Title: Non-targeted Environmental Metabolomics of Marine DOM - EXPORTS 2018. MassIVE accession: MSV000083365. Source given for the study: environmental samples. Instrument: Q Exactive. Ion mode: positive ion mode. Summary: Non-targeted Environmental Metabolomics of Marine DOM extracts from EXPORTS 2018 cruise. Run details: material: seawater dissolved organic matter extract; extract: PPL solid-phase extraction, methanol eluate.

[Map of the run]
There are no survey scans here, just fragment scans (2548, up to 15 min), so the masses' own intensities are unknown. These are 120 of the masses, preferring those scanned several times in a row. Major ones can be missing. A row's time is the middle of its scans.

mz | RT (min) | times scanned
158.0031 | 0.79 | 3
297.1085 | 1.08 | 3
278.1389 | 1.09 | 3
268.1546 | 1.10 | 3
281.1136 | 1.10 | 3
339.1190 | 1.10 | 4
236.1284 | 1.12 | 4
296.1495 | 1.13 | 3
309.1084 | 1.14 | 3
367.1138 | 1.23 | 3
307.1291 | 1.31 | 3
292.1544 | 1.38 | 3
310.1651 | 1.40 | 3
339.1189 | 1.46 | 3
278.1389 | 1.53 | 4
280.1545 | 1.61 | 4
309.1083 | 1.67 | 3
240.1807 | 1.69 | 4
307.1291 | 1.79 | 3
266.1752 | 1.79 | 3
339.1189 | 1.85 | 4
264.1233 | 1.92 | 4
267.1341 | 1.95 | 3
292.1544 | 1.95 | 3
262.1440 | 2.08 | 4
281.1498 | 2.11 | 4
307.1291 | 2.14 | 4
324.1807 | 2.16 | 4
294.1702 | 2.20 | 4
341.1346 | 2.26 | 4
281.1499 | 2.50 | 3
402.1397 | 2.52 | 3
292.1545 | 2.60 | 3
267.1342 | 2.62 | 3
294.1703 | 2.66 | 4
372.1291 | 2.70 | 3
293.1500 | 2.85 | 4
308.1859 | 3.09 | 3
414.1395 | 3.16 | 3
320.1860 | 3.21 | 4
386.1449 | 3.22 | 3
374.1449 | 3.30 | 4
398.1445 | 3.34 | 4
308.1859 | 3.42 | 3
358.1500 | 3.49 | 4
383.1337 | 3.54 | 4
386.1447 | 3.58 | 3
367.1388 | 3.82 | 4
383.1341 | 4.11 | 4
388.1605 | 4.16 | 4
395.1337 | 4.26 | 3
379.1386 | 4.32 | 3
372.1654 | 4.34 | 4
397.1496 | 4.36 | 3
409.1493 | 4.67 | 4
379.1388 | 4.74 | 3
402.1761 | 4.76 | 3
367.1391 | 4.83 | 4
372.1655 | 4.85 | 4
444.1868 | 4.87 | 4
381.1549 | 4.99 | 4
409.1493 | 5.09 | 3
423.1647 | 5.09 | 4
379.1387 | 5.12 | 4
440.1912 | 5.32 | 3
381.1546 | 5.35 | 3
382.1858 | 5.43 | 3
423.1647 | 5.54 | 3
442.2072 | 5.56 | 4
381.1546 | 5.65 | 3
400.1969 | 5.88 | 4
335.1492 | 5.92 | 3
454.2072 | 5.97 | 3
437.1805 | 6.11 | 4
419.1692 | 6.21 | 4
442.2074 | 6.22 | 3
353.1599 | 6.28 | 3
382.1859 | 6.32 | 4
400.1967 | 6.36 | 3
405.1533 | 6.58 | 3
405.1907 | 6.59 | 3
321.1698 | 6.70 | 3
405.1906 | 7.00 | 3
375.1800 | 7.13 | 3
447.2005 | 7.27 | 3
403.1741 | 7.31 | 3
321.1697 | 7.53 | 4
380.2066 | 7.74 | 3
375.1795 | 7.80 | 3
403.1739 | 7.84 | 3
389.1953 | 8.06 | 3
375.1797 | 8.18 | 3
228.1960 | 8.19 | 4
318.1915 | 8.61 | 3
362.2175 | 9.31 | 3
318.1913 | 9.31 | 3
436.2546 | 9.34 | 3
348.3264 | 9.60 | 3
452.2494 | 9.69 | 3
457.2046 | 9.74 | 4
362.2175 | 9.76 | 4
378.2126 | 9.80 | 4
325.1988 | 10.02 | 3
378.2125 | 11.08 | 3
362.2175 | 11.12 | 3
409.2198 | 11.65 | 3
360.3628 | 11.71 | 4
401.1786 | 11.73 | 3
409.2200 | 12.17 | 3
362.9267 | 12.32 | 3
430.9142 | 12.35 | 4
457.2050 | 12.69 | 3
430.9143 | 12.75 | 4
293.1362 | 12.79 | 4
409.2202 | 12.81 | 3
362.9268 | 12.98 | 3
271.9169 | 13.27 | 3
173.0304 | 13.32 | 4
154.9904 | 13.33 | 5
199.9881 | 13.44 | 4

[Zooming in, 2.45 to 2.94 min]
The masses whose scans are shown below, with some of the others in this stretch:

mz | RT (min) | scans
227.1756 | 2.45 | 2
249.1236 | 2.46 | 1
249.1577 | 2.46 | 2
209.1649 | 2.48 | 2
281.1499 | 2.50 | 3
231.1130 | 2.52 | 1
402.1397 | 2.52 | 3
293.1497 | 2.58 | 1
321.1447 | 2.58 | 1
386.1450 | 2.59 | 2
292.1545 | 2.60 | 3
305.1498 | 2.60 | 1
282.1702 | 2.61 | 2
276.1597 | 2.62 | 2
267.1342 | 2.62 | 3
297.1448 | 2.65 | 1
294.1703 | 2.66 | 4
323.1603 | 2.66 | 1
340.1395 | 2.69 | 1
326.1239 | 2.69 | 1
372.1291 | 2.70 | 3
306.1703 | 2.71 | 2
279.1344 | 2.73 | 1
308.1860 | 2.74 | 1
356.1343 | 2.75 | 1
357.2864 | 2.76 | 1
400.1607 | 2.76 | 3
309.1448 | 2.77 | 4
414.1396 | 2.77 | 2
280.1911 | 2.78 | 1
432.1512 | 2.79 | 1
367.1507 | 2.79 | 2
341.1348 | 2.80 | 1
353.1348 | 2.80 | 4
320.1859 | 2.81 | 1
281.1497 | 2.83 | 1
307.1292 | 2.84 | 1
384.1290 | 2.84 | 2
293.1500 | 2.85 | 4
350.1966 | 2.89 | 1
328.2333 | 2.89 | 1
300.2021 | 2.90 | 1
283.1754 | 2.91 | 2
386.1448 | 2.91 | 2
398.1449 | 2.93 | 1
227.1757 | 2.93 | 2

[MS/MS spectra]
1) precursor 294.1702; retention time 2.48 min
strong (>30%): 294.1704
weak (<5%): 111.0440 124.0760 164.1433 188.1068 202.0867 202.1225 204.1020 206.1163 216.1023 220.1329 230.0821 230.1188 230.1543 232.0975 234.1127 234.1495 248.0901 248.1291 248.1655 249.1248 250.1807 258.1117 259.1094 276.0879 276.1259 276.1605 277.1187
Best ion formula, uncertain: C16H24NO4+.

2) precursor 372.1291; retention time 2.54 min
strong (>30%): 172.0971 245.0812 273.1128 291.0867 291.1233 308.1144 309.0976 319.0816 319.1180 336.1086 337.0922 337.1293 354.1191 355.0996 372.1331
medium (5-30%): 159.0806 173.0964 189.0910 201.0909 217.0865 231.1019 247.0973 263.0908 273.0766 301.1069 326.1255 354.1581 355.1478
Ion formula C16H22NO9+; adduct and structure open.
Fragment ions: 159.0806 = C11H11O+; 172.0971 = C8H14NO3+; 173.0964 = C12H13O+; 189.0910 = C12H13O2+; 201.0909 = C13H13O2+; 217.0865 = C13H13O3+; 231.1019 = C14H15O3+; 245.0812 = C14H13O4+; 247.0973 = C14H15O4+; 263.0908 = C14H15O5+; 273.0766 = C15H13O5+; 291.0867 = C15H15O6+; 309.0976 = C15H17O7+ loss of CH5NO2; 319.0816 = C16H15O7+ loss of 2 H2O + NH3; 336.1086 = C16H18NO7+ loss of 2 H2O; 337.0922 = C16H17O8+ loss of H2O + NH3; 354.1191 = C16H20NO8+ loss of H2O; 372.1331 = C16H22NO9+ (precursor)

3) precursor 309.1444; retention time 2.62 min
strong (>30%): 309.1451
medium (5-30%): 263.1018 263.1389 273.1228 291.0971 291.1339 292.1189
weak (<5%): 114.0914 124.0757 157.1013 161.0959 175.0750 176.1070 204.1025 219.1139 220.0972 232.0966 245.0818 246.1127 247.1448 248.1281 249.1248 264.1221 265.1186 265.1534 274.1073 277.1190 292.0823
Ion formula C15H21N2O5+; adduct and structure open.
Fragment ions: 114.0914 = C6H12NO+; 124.0757 = C7H10NO+; 157.1013 = C12H13+; 161.0959 = C11H13O+; 175.0750 = C11H11O2+; 176.1070 = C11H14NO+; 204.1025 = C12H14NO2+; 219.1139 = C12H15N2O2+ loss of C3H6O3; 220.0972 = C12H14NO3+ loss of C3H7NO2; 232.0966 = C13H14NO3+ loss of C2H7NO2; 245.0818 = C14H13O4+; 246.1127 = C14H16NO3+ loss of CH5NO2; 247.1448 = C14H19N2O2+ loss of CH2O3; 248.1281 = C14H18NO3+ loss of CH3NO2; 263.1389 = C14H19N2O3+ loss of CH2O2; 265.1186 = C13H17N2O4+ loss of C2H4O; 273.1228 = C15H17N2O3+ loss of 2 H2O; 274.1073 = C15H16NO4+ loss of H2O + NH3; 277.1190 = C14H17N2O4+ loss of CH4O; 291.1339 = C15H19N2O4+ loss of H2O; 292.1189 = C15H18NO5+ loss of NH3; 309.1451 = C15H21N2O5+ (precursor)

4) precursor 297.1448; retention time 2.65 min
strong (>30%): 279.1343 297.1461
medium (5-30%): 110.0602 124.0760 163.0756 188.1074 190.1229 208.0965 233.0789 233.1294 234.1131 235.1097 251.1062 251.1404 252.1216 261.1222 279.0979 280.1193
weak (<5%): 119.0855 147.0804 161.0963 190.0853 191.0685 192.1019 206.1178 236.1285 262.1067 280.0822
Ion formula C14H21N2O5+; adduct and structure open.
Fragment ions: 110.0602 = C6H8NO+; 119.0855 = C9H11+; 124.0760 = C7H10NO+; 147.0804 = C10H11O+; 161.0963 = C11H13O+; 163.0756 = C10H11O2+; 188.1074 = C12H14NO+; 190.1229 = C12H16NO+; 192.1019 = C11H14NO2+; 206.1178 = C12H16NO2+ loss of C2H5NO3; 208.0965 = C11H14NO3+ loss of C3H7NO2; 233.1294 = C13H17N2O2+ loss of CH2O2 + H2O; 234.1131 = C13H16NO3+ loss of CH5NO2; 236.1285 = C13H18NO3+ loss of CH3NO2; 262.1067 = C14H16NO4+ loss of H2O + NH3; 279.1343 = C14H19N2O4+ loss of H2O; 297.1461 = C14H21N2O5+ (precursor)

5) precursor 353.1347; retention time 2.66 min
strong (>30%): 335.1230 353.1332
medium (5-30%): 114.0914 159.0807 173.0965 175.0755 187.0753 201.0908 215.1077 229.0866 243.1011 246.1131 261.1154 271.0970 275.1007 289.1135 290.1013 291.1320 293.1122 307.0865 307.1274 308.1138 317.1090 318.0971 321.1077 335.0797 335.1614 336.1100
Best ion formula, uncertain: C16H21N2O7+.

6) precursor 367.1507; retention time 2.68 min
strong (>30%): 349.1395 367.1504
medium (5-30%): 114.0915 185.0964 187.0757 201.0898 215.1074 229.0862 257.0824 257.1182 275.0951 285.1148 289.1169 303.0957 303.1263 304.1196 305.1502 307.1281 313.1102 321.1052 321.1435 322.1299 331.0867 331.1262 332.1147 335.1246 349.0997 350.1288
Best ion formula, uncertain: C17H23N2O7+. Another ion of the same compound would help confirm this.

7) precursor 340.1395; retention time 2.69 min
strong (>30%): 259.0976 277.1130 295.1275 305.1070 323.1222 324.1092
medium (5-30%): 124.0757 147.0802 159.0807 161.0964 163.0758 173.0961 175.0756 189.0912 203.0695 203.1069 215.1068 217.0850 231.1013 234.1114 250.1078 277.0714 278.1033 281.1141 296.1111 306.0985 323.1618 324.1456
Ion formula C16H22NO7+; adduct and structure open.
Fragment ions: 147.0802 = C10H11O+; 159.0807 = C11H11O+; 161.0964 = C11H13O+; 163.0758 = C10H11O2+; 173.0961 = C12H13O+; 175.0756 = C11H11O2+; 189.0912 = C12H13O2+; 203.0695 = C12H11O3+; 203.1069 = C13H15O2+; 215.1068 = C14H15O2+; 231.1013 = C14H15O3+; 250.1078 = C13H16NO4+ loss of C3H6O3; 259.0976 = C15H15O4+; 277.0714 = C14H13O6+; 278.1033 = C14H16NO5+ loss of C2H6O2

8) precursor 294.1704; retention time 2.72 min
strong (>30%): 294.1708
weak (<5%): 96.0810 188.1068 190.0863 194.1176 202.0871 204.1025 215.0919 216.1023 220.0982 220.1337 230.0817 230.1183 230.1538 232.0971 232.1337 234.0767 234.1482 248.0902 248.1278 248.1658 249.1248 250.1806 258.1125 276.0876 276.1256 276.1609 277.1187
Best ion formula, uncertain: C16H24NO4+.

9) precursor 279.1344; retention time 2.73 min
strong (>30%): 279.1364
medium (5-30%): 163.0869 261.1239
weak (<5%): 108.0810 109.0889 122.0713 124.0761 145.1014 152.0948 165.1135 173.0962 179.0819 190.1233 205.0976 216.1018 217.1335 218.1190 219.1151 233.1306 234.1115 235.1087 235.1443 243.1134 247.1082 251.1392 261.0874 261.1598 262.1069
Mass differences fit NH3 to 262.1069, H2O to 261.1239, CH4O to 247.1082, CO2 to 235.1443. Ranked ion formulas (unconfirmed): C14H19N2O4+ 0.95. If right, neutral C14H18N2O4, [M+H]+. If C14H19N2O4+: assigned product ions: 262.1069 C14H16NO4+, 261.1239 C14H17N2O3+, 251.1392 C13H19N2O3+, 247.1082 C13H15N2O3+, 243.1134 C14H15N2O2+, 235.1443 C13H19N2O2+, 235.1087 C12H15N2O3+, 217.1335 C13H17N2O+, 216.1018 C13H14NO2+, 205.0976 C11H13N2O2+, 190.1233 C12H16NO+, 179.0819 C9H11N2O2+, 173.0962 C12H13O+, 163.0869 C9H11N2O+, 145.1014 C11H13+, 124.0761 C7H10NO+, 108.0810 C7H10N+.

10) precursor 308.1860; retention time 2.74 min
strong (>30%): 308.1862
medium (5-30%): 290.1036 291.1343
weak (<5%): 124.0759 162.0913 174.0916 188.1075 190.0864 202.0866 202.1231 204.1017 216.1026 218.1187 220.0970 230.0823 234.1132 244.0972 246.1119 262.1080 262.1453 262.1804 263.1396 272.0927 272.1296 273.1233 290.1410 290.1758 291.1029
Best ion formula, uncertain: C17H26NO4+. This scan alone may not settle the call.

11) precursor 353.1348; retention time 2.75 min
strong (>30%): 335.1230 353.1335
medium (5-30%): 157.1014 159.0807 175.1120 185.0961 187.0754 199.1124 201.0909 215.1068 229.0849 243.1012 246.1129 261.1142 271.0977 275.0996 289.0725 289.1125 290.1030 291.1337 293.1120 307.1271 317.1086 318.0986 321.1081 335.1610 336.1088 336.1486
Best ion formula, uncertain: C16H21N2O7+.
Fragment ions: 157.1014 = C12H13+; 159.0807 = C11H11O+; 175.1120 = C12H15O+; 185.0961 = C13H13O+; 187.0754 = C12H11O2+; 199.1124 = C14H15O+; 201.0909 = C13H13O2+; 215.1068 = C14H15O2+; 243.1012 = C15H15O3+; 246.1129 = C14H16NO3+; 275.0996 = C11H17NO7+•; 290.1030 = C15H16NO5+ loss of CH5NO2; 291.1337 = C15H19N2O4+ loss of CH2O3; 321.1081 = C15H17N2O6+ loss of CH4O; 335.1230 = C16H19N2O6+ loss of H2O; 336.1088 = C16H18NO7+ loss of NH3; 353.1335 = C16H21N2O7+ (precursor)

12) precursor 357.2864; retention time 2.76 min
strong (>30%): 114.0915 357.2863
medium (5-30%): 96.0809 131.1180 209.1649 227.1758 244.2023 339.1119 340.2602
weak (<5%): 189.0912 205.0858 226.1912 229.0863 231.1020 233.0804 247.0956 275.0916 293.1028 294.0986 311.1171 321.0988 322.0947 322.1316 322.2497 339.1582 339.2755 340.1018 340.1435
Likely formula C18H36N4O3 ([M+H]+, ion C18H37N4O3+).
Fragment ions: 96.0809 = C6H10N+; 114.0915 = C6H12NO+; 131.1180 = C6H15N2O+; 189.0912 = C12H13O2+; 209.1649 = C12H21N2O+; 226.1912 = C12H24N3O+; 227.1758 = C12H23N2O2+; 244.2023 = C12H26N3O2+; 322.2497 = C18H32N3O2+ loss of H2O + NH3; 339.2755 = C18H35N4O2+ loss of H2O; 340.2602 = C18H34N3O3+ loss of NH3; 357.2863 = C18H37N4O3+ (precursor)
Possible structures for C18H36N4O3 [M+H]+ (probability): NCCCCCC(=O)NCCCCCC(=O)NCCCCCC(N)=O (in silico): 15%; not listed: 85%

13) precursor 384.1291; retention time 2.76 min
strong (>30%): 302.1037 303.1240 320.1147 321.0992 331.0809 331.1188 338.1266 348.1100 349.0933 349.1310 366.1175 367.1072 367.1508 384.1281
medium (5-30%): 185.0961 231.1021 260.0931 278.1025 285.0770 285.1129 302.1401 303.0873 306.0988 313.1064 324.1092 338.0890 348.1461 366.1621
Best ion formula, uncertain: C17H22NO9+.

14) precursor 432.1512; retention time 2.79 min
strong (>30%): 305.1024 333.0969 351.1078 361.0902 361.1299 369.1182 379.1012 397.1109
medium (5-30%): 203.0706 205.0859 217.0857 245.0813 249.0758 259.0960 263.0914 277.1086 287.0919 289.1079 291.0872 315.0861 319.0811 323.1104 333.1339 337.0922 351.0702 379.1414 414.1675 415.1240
Likely formula C18H22O11 ([M+NH4]+, ion C18H26NO11+).
Fragment ions: 203.0706 = C12H11O3+; 205.0859 = C12H13O3+; 217.0857 = C13H13O3+; 249.0758 = C13H13O5+; 259.0960 = C15H15O4+; 263.0914 = C14H15O5+; 287.0919 = C16H15O5+; 289.1079 = C16H17O5+; 291.0872 = C15H15O6+; 305.1024 = C16H17O6+; 315.0861 = C17H15O6+; 319.0811 = C16H15O7+; 333.0969 = C17H17O7+; 337.0922 = C16H17O8+; 351.1078 = C17H19O8+; 369.1182 = C17H21O9+ loss of CH5NO2; 415.1240 = C18H23O11+ loss of NH3

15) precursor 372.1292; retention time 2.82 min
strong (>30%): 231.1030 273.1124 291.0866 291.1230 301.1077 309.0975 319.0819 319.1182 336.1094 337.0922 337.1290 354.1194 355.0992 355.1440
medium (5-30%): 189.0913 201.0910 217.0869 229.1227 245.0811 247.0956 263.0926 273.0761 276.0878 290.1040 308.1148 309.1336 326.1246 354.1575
Ion formula C16H22NO9+; adduct and structure open.
Fragment ions: 189.0913 = C12H13O2+; 201.0910 = C13H13O2+; 217.0869 = C13H13O3+; 229.1227 = C15H17O2+; 245.0811 = C14H13O4+; 263.0926 = C14H15O5+; 273.0761 = C15H13O5+; 276.0878 = C14H14NO5+; 291.0866 = C15H15O6+; 309.0975 = C15H17O7+ loss of CH5NO2; 319.0819 = C16H15O7+ loss of 2 H2O + NH3; 326.1246 = C15H20NO7+ loss of CH2O2; 337.0922 = C16H17O8+ loss of H2O + NH3; 354.1194 = C16H20NO8+ loss of H2O

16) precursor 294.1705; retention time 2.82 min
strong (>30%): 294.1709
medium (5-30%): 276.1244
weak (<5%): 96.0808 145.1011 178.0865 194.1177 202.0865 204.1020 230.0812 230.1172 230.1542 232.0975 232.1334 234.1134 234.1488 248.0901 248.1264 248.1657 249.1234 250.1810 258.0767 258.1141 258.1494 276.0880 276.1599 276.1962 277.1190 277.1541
Best ion formula, uncertain: C16H24NO4+.
Fragment ions: 96.0808 = C6H10N+; 145.1011 = C11H13+; 178.0865 = C10H12NO2+; 194.1177 = C11H16NO2+; 204.1020 = C12H14NO2+ loss of C4H10O2; 230.1172 = C14H16NO2+; 230.1542 = C15H20NO+ loss of CH2O2 + H2O; 232.0975 = C13H14NO3+; 232.1334 = C14H18NO2+ loss of C2H6O2; 234.1134 = C13H16NO3+ loss of C3H8O; 234.1488 = C14H20NO2+ loss of C2H4O2; 250.1810 = C15H24NO2+ loss of CO2; 258.1494 = C16H20NO2+ loss of 2 H2O; 276.1599 = C16H22NO3+ loss of H2O; 294.1709 = C16H24NO4+ (precursor)

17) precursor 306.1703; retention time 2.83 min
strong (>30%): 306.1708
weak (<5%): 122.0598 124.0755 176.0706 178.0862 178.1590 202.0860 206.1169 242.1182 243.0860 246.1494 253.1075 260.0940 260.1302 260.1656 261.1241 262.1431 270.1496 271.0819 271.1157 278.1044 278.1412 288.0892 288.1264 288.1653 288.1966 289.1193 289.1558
Ion formula C17H24NO4+; adduct and structure open. This scan alone may not settle the call.

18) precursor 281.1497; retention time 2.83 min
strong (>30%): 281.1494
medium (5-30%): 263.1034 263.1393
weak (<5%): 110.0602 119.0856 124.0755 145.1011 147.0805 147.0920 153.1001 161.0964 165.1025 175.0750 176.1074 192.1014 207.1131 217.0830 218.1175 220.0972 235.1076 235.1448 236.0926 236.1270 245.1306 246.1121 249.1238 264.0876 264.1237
Ion formula C14H21N2O4+; adduct and structure open.
Fragment ions: 110.0602 = C6H8NO+; 119.0856 = C9H11+; 124.0755 = C7H10NO+; 145.1011 = C11H13+; 147.0805 = C10H11O+; 147.0920 = C9H11N2+; 161.0964 = C11H13O+; 165.1025 = C9H13N2O+; 175.0750 = C11H11O2+; 176.1074 = C11H14NO+; 192.1014 = C11H14NO2+ loss of C3H7NO2; 207.1131 = C11H15N2O2+ loss of C3H6O2; 218.1175 = C13H16NO2+ loss of CH5NO2; 220.0972 = C12H14NO3+ loss of C2H7NO; 235.1076 = C12H15N2O3+ loss of C2H6O; 235.1448 = C13H19N2O2+ loss of CH2O2; 236.0926 = C12H14NO4+ loss of C2H7N; 246.1121 = C14H16NO3+ loss of H2O + NH3; 249.1238 = C13H17N2O3+ loss of CH4O; 263.1393 = C14H19N2O3+ loss of H2O; 264.1237 = C14H18NO4+ loss of NH3; 281.1494 = C14H21N2O4+ (precursor)

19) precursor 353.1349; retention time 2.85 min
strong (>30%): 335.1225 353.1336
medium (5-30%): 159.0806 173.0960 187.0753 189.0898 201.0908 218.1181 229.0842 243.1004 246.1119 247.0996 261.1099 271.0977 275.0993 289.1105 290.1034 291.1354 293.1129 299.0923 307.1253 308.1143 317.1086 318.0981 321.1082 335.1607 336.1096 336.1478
Best ion formula, uncertain: C16H21N2O7+.

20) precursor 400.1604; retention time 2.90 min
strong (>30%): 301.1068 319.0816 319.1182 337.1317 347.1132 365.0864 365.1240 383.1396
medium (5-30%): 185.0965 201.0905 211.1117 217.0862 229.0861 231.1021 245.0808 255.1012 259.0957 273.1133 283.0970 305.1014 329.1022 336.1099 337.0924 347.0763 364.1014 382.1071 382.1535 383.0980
Likely formula C18H22O9 ([M+NH4]+, ion C18H26NO9+).
Fragment ions: 185.0965 = C13H13O+; 201.0905 = C13H13O2+; 211.1117 = C15H15O+; 217.0862 = C13H13O3+; 231.1021 = C14H15O3+; 255.1012 = C16H15O3+; 273.1133 = C16H17O4+; 283.0970 = C17H15O4+; 301.1068 = C17H17O5+; 305.1014 = C16H17O6+; 319.0816 = C16H15O7+; 319.1182 = C17H19O6+; 329.1022 = C18H17O6+; 337.0924 = C16H17O8+; 347.1132 = C18H19O7+ loss of 2 H2O + NH3; 365.1240 = C18H21O8+ loss of H2O + NH3

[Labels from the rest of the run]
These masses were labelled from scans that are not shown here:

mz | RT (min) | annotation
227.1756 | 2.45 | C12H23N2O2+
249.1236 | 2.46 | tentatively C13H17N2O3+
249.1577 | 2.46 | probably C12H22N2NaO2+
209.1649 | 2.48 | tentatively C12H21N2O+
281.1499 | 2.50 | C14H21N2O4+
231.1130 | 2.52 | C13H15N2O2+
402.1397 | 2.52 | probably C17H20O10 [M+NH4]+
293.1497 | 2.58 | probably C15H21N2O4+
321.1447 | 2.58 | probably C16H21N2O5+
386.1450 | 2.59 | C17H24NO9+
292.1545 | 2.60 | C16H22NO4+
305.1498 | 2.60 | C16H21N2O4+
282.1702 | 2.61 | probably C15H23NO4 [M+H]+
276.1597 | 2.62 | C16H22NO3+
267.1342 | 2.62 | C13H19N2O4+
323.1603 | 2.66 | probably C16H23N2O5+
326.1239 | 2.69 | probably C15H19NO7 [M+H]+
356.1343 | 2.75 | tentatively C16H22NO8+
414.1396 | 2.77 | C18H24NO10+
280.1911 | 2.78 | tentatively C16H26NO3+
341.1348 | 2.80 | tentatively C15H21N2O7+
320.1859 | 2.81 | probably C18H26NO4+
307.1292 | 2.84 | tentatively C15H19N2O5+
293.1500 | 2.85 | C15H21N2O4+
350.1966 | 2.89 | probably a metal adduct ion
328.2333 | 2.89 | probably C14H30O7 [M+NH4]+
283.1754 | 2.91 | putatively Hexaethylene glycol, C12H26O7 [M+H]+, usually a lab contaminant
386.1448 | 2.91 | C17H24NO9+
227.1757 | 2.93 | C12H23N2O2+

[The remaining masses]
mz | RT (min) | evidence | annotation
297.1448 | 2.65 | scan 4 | C14H21N2O5+
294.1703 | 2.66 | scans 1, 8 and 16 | tentatively C16H24NO4+
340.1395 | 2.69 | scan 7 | C16H22NO7+
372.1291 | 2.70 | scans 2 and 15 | C16H22NO9+
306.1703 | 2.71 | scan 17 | probably C17H24NO4+
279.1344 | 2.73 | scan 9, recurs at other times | unknown (perhaps background, or a peak's tail)
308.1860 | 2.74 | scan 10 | tentatively C17H26NO4+
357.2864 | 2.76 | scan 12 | probably C18H36N4O3 [M+H]+
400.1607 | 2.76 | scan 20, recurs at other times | probably C18H22O9 [M+NH4]+ (perhaps background, or a peak's tail)
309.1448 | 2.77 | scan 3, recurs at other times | C15H21N2O5+ (perhaps background, or a peak's tail)
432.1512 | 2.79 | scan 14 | probably C18H22O11 [M+NH4]+
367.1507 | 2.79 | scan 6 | tentatively C17H23N2O7+
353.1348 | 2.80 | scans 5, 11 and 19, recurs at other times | tentatively C16H21N2O7+ (perhaps background, or a peak's tail)
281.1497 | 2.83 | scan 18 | C14H21N2O4+
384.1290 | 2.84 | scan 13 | tentatively C17H22NO9+
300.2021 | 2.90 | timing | probably [M+NH4]+ of the molecule that gives 283.1754 (putatively Hexaethylene glycol), usually a lab contaminant
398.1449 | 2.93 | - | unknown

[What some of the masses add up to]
- At 2.91 min, 2 masses probably come from one molecule, putatively Hexaethylene glycol (C12H26O7), usually a lab contaminant: 283.1754 [M+H]+ and 300.2021 [M+NH4]+.